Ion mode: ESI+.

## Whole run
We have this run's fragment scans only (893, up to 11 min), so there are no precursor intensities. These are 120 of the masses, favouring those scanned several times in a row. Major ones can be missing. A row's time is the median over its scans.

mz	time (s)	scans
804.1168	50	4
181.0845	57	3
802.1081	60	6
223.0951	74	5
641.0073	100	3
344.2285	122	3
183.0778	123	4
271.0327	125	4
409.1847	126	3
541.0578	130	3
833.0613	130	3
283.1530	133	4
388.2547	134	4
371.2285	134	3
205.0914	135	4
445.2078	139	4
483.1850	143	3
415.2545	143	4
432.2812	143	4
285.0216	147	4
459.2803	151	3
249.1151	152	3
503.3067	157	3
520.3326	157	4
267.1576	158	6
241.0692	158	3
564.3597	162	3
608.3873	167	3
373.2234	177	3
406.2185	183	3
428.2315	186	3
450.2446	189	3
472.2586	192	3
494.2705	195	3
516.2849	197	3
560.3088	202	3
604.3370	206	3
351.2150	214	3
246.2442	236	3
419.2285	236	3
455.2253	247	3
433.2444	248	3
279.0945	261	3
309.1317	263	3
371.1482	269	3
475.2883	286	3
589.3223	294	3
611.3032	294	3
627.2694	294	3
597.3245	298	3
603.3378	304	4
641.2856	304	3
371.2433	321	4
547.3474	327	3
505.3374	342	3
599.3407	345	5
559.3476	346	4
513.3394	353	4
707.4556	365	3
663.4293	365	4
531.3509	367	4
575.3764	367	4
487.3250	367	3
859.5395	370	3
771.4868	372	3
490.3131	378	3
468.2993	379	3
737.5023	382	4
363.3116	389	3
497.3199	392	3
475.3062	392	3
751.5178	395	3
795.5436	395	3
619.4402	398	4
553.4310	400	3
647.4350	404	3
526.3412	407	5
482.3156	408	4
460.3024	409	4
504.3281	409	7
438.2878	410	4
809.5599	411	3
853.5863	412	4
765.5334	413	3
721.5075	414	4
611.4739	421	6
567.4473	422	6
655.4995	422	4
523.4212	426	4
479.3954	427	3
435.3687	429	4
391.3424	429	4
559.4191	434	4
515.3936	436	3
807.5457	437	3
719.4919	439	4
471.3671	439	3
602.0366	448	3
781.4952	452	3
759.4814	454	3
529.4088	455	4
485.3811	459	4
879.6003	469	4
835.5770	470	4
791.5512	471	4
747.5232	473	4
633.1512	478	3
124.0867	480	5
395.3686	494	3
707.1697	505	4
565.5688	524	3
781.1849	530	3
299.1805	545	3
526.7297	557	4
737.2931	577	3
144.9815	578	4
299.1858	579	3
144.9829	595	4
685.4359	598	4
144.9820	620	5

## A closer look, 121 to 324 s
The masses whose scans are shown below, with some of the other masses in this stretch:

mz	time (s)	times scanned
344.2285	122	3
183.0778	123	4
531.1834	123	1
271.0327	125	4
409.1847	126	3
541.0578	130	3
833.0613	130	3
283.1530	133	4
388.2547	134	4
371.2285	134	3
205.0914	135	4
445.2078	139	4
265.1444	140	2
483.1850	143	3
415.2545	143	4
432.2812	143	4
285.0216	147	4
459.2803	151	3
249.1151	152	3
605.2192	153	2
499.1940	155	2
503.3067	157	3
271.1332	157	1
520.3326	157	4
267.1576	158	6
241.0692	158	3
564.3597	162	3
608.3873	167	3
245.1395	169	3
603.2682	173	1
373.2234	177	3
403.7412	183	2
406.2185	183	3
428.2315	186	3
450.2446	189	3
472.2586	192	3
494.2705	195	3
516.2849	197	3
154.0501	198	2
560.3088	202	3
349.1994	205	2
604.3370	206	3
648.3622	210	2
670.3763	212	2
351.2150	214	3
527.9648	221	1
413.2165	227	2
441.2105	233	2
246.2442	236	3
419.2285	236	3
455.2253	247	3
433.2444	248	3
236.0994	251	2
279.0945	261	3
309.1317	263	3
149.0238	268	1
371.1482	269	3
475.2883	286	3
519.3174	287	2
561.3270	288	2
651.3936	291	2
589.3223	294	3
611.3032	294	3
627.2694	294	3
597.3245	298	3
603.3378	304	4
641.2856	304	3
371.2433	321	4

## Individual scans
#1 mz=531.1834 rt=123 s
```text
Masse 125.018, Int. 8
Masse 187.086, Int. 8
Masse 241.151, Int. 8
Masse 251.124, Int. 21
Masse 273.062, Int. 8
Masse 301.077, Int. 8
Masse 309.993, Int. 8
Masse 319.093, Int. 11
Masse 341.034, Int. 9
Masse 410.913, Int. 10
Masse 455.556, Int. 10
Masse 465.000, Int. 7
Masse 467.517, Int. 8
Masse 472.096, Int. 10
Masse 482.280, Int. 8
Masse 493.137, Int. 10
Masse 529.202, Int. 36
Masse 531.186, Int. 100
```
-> Ion formula C25H32NaO11+; adduct and structure open. Another ion of the same compound would help confirm this.

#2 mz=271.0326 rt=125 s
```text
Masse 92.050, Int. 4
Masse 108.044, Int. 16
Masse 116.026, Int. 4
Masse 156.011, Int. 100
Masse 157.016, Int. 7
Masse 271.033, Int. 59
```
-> [M+H]+ of sulfamethizole (C9H10N4O2S2); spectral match. Cc1nnc(NS(=O)(=O)c2ccc(N)cc2)s1. Class: Benzenoids > Benzene and substituted derivatives.
Fragment ions: 271.033 C9H11N4O2S2+ (precursor); 156.011 C6H6NO2S+ (*S(=O)(=O)c1ccc(N)cc1); 108.044 C6H6NO+; 92.050 C6H6N+ (*c1ccc(N)cc1)

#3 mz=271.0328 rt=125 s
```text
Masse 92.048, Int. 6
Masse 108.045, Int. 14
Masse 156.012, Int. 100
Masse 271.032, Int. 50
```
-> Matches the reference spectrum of sulfamethizole. Formula C9H10N4O2S2, ion [M+H]+, structure Cc1nnc(NS(=O)(=O)c2ccc(N)cc2)s1. (Benzenoids / Benzene and substituted derivatives).
Fragment ions: 271.032 C9H11N4O2S2+ (precursor); 156.012 C6H6NO2S+ (*S(=O)(=O)c1ccc(N)cc1); 108.045 C6H6NO+; 92.048 C6H6N+ (*c1ccc(N)cc1)

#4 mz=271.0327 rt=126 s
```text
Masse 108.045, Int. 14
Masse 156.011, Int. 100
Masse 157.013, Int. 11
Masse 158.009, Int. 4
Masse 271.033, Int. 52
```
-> [M+H]+, C9H10N4O2S2, Cc1nnc(NS(=O)(=O)c2ccc(N)cc2)s1, sulfamethizole [level 2] Isomers are not excluded. Belongs to Benzenoids > Benzene and substituted derivatives.
Fragment ions: 271.033 C9H11N4O2S2+ (precursor); 158.009 C6H8NS2+; 156.011 C6H6NO2S+ (*S(=O)(=O)c1ccc(N)cc1); 108.045 C6H6NO+

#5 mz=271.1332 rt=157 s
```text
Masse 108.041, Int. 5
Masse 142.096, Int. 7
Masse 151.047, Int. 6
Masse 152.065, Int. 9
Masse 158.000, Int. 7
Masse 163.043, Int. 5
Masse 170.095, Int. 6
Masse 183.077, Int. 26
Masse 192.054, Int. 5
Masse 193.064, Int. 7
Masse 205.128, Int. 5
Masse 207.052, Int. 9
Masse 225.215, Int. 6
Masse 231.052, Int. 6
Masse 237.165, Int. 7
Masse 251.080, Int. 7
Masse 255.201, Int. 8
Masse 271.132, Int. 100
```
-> Ion formula probably C17H19O3+. This scan alone may not settle the call.

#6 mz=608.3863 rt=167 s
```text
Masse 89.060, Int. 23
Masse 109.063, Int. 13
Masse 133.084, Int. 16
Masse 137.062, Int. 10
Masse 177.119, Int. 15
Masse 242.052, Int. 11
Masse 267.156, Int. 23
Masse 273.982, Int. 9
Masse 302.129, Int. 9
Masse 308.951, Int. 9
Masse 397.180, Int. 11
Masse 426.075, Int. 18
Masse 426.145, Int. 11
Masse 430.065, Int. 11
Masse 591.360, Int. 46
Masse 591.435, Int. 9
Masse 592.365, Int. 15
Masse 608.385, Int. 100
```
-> Ion formula C26H58NO14+; adduct and structure open. This scan alone may not settle the call.

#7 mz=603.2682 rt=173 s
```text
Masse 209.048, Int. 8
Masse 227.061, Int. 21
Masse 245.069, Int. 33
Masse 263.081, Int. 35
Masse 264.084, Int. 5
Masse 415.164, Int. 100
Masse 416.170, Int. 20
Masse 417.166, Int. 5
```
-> Candidate ion formulas, none certain: C32H40N2NaO8+ 0.15. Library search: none.

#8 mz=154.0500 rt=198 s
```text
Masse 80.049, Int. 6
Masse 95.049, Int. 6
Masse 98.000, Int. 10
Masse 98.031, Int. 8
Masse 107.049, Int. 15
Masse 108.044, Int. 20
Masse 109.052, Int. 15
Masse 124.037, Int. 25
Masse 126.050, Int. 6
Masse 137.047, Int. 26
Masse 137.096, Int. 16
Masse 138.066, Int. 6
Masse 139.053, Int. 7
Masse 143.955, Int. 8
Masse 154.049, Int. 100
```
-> C7H8NO3+; most likely C7H7NO3 as [M+H]+. No structure assigned.

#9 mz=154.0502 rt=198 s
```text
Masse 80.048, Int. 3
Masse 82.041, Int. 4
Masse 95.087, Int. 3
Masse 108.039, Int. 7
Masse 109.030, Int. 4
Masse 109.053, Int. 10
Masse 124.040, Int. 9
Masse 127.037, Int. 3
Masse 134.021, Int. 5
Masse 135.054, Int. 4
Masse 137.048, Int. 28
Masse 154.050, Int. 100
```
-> C7H8NO3+; most likely C7H7NO3 as [M+H]+. No structure assigned. (p = 0.96).
Ranked candidates for C7H7NO3 [M+H]+: 4-Nitroanisole, COc1ccc([N+](=O)[O-])cc1: 0.28; something else: 0.72
Fragment ions: 154.050 C7H8NO3+ (precursor); 137.048 C7H7NO2+•; 124.040 C6H6NO2+ (loss of CH2O)

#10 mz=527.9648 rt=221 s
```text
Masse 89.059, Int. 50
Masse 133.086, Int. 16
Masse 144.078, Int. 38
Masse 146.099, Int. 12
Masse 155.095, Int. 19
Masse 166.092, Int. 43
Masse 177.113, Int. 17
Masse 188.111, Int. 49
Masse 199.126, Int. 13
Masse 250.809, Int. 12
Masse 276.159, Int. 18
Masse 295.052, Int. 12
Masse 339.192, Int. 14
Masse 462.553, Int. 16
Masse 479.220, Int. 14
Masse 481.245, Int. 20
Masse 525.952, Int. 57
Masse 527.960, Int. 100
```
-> Fragments with one fitting formula: 133.086 C6H13O3+, 89.059 C4H9O2+. No formula scored well. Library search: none.

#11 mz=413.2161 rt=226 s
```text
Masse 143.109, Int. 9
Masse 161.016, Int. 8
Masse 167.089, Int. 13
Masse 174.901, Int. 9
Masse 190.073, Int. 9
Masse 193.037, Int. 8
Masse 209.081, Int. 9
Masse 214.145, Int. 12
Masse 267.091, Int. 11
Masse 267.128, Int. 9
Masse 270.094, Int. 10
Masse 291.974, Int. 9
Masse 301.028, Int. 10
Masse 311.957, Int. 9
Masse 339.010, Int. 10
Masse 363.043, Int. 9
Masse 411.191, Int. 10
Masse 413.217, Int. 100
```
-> Ion formula probably C21H33O8+. This scan alone may not settle the call.

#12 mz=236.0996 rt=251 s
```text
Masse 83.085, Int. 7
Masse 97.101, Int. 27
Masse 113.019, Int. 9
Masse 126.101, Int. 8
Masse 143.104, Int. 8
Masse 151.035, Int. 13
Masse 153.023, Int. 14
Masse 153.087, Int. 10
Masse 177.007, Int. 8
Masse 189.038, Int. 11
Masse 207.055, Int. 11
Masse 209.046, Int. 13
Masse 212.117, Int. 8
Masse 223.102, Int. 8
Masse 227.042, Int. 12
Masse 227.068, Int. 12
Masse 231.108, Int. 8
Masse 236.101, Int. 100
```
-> Fragments with one fitting formula: 83.085 C6H11+. No formula scored well. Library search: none.

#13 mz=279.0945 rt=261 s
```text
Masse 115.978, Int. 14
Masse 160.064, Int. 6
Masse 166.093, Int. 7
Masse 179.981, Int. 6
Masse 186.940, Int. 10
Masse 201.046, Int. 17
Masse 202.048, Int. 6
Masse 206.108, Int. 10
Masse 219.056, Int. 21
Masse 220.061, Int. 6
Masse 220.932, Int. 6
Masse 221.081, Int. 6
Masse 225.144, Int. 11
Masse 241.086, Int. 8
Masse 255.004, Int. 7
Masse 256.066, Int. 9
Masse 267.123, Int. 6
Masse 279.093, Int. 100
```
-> Ion formula probably C18H16OP+. This scan alone may not settle the call.

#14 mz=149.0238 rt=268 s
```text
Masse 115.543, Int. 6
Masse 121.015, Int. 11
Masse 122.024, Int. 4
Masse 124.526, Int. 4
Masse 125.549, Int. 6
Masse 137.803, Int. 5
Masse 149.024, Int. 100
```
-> Ion formula probably C8H5O3+. This scan alone may not settle the call.

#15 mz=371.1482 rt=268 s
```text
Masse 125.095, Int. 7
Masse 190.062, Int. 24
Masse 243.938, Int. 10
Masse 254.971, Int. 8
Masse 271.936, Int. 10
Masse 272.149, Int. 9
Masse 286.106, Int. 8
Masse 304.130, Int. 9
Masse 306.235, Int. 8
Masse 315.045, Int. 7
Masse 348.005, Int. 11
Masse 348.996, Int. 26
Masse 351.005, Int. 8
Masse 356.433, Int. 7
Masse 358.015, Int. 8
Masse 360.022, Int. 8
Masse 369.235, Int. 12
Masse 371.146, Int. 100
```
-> Ion formula probably C19H24NaO6+. This scan alone may not settle the call.

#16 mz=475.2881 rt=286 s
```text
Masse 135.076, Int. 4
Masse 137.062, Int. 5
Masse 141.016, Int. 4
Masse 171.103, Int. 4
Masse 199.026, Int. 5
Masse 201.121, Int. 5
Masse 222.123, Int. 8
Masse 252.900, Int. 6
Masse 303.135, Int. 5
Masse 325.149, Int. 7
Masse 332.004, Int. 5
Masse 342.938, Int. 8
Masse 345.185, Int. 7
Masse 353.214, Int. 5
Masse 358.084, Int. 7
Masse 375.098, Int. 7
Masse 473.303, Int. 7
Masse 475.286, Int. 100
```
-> Ion formula probably C22H44NaO9+. Another ion of the same compound would help confirm this.

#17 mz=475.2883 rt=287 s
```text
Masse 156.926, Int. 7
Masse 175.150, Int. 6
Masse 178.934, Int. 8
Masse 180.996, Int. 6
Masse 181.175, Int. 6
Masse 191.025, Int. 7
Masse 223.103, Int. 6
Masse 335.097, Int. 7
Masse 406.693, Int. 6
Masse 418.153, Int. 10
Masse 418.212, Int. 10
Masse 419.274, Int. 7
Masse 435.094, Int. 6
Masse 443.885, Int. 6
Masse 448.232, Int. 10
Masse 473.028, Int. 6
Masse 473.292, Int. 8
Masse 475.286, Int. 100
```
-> Ion formula C22H44NaO9+; adduct and structure open. Another ion of the same compound would help confirm this.

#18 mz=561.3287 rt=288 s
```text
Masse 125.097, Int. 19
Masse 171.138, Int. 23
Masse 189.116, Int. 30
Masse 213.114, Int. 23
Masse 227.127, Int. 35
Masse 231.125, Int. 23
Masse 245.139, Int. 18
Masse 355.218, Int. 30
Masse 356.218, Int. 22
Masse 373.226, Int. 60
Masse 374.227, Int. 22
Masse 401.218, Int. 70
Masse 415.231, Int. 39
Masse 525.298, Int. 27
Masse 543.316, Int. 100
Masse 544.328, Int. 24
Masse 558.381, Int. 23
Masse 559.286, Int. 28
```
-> Ion formula probably C28H49O11+. This scan alone may not settle the call.

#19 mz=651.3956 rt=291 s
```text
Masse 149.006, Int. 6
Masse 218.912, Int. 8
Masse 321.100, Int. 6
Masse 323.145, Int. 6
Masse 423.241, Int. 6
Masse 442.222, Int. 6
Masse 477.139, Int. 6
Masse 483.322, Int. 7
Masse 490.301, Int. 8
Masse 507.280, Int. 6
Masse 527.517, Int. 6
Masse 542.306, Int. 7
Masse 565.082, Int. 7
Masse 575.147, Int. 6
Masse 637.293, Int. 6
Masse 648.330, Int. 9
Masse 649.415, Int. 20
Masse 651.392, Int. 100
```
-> Ion formula probably C36H59O8S+. This scan alone may not settle the call.

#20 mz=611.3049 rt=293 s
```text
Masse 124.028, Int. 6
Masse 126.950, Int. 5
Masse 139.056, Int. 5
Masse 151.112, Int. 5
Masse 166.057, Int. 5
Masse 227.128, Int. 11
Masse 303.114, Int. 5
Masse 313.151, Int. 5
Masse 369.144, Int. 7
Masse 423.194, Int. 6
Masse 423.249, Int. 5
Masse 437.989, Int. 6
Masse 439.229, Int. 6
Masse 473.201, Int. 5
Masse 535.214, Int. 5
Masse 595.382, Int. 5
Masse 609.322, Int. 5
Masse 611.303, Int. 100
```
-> Ion formula C29H48NaO12+; adduct and structure open. This scan alone may not settle the call.

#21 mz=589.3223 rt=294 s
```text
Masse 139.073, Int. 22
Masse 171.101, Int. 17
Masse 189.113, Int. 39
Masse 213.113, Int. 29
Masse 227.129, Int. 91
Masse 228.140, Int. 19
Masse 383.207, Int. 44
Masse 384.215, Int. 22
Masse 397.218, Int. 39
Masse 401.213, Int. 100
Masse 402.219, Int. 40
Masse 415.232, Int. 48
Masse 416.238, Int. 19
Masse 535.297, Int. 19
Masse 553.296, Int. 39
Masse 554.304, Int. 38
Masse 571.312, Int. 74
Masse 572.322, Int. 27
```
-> Ion formula C29H49O12+; adduct and structure open. This scan alone may not settle the call.

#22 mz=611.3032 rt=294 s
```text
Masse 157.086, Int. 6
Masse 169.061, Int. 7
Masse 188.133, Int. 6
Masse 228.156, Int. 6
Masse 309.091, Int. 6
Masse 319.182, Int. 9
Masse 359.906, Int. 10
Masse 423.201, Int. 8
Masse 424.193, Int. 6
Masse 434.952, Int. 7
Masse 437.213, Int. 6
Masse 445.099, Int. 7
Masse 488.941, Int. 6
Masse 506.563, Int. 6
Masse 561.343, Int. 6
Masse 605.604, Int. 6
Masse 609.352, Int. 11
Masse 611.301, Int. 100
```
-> Ion formula probably C29H48NaO12+. This scan alone may not settle the call.

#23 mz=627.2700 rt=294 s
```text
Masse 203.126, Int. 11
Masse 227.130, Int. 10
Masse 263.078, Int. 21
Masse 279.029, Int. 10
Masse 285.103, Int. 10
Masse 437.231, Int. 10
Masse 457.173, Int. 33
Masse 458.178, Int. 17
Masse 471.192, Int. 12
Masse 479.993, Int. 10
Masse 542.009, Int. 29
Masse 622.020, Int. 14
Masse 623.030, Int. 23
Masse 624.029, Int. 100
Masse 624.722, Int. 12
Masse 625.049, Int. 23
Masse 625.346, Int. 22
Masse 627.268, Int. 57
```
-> Ion formula probably C36H39N2O8+. Another ion of the same compound would help confirm this. Some main peaks are unassigned, so the spectrum may be mixed.

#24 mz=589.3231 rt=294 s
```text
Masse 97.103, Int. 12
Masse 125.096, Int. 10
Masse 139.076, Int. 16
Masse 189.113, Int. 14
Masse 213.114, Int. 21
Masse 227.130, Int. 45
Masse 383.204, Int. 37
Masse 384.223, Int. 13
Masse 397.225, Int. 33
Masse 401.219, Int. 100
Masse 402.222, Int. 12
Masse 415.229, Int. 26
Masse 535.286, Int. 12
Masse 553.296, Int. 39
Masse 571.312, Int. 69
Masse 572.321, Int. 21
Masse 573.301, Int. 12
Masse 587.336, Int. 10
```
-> Ion formula C29H49O12+; adduct and structure open. This scan alone may not settle the call.

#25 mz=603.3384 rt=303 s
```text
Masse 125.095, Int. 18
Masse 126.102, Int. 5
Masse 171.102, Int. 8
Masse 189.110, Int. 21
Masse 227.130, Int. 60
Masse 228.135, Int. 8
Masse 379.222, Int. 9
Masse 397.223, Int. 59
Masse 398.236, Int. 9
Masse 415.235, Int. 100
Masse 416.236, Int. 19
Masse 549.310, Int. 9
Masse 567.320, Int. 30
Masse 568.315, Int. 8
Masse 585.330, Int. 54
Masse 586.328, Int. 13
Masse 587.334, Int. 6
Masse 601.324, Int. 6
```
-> Ion formula probably C30H51O12+. Another ion of the same compound would help confirm this.

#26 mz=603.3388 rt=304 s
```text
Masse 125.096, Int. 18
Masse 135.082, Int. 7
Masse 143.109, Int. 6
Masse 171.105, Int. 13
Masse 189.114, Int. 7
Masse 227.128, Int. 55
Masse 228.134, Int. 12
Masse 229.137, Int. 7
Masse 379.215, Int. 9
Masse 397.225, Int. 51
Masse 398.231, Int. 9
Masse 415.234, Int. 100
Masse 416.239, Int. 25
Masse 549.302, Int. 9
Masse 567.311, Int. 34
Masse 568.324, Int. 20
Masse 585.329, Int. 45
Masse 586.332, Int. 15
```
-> Ion formula probably C30H51O12+.
Fragment ions: 568.324 C30H48O10+•; 549.302 C30H45O9+ (loss of 3 H2O); 415.234 C21H35O8+; 227.128 C12H19O4+; 125.096 C8H13O+

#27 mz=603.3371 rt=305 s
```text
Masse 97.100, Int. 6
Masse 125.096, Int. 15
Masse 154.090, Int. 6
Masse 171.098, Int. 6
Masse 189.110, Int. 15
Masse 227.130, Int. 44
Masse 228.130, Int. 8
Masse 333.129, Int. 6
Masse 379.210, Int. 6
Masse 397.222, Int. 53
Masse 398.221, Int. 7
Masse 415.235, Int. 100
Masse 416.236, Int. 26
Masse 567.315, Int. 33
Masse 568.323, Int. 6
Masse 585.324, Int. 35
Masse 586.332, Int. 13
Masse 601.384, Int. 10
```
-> Ion formula probably C30H51O12+. Another ion of the same compound would help confirm this.

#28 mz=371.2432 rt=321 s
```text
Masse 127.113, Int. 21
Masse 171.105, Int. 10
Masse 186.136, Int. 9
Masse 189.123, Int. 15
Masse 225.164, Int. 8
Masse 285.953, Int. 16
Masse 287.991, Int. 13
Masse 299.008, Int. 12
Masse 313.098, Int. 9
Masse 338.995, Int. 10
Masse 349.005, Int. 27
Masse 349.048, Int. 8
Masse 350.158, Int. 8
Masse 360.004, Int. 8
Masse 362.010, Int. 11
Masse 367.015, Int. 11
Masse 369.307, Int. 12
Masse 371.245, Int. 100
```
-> No formula scored well. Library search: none.

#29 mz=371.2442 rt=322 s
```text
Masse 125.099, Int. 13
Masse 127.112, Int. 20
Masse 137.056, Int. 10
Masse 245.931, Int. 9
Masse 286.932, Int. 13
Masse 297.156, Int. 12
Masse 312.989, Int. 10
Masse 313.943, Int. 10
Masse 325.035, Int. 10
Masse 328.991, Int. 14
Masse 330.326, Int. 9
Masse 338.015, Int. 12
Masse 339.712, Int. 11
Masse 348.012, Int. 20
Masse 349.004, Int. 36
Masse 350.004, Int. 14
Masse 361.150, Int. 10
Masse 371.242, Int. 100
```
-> Ion formula probably C20H35O6+. This scan alone may not settle the call. Some main peaks are unassigned, so the spectrum may be mixed.

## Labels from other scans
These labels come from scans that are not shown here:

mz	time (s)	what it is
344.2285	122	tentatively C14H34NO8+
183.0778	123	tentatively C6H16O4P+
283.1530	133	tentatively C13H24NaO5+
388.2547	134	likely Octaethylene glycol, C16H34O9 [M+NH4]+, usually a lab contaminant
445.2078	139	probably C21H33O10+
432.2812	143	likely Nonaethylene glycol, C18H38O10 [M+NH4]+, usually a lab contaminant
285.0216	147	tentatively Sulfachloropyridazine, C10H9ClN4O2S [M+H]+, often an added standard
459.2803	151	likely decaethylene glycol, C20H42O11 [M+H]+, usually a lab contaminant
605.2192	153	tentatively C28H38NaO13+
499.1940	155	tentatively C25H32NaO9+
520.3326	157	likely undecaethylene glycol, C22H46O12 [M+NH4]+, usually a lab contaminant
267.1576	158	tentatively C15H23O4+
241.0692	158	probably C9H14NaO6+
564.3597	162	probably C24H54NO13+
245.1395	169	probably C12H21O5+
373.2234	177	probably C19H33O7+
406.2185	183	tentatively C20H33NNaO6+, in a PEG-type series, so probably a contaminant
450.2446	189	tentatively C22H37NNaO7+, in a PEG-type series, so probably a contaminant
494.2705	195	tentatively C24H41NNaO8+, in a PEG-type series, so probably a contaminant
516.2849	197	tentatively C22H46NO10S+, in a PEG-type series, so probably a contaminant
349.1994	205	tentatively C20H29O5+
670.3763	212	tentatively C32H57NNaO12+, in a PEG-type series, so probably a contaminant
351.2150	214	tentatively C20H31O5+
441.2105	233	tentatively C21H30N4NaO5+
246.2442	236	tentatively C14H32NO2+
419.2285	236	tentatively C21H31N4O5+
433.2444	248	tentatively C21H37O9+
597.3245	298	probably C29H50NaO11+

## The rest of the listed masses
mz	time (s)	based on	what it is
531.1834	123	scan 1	probably C25H32NaO11+
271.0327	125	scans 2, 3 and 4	putatively sulfamethizole, C9H10N4O2S2 [M+H]+, often an added standard
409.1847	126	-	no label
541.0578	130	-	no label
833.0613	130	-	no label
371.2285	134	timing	probably [M+H]+ of the molecule that gives 388.2547 (likely Octaethylene glycol), usually a lab contaminant
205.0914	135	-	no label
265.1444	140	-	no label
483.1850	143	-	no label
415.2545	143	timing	probably [M+H]+ of the molecule that gives 432.2812 (likely Nonaethylene glycol), usually a lab contaminant
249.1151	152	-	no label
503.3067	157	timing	probably [M+H]+ of the molecule that gives 520.3326 (likely undecaethylene glycol), usually a lab contaminant
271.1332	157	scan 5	tentatively C17H19O3+
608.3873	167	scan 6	probably C26H58NO14+
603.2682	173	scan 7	no label
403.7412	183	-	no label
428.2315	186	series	probably an ethoxylated polymer, one of a series 44.026 Da apart in neutral mass
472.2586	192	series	probably an ethoxylated polymer, one of a series 44.026 Da apart in neutral mass
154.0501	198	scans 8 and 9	probably C7H7NO3 [M+H]+
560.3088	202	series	probably an ethoxylated polymer, one of a series 44.026 Da apart in neutral mass
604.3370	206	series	probably an ethoxylated polymer, one of a series 44.026 Da apart in neutral mass
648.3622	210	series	probably an ethoxylated polymer, one of a series 44.026 Da apart in neutral mass
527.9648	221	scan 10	no label
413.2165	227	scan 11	tentatively C21H33O8+
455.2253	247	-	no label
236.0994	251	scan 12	no label
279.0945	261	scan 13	tentatively C18H16OP+
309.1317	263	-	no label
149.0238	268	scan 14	tentatively C8H5O3+
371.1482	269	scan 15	tentatively C19H24NaO6+
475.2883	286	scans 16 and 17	tentatively C22H44NaO9+
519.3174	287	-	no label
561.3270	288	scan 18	tentatively C28H49O11+
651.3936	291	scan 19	tentatively C36H59O8S+
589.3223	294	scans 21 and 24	probably C29H49O12+
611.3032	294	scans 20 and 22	probably C29H48NaO12+
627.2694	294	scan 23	tentatively C36H39N2O8+ (the spectrum may be mixed)
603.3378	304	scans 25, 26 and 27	tentatively C30H51O12+
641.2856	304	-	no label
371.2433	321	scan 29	tentatively C20H35O6+ (the spectrum may be mixed)

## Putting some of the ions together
- At 134 s, 2 masses probably come from one molecule, likely Octaethylene glycol (C16H34O9), usually a lab contaminant: 388.2547 [M+NH4]+ and 371.2285 [M+H]+.
- At 143 s, 2 masses probably come from one molecule, likely Nonaethylene glycol (C18H38O10), usually a lab contaminant: 432.2812 [M+NH4]+ and 415.2545 [M+H]+.
- At 157 s, 2 masses probably come from one molecule, likely undecaethylene glycol (C22H46O12), usually a lab contaminant: 520.3326 [M+NH4]+ and 503.3067 [M+H]+.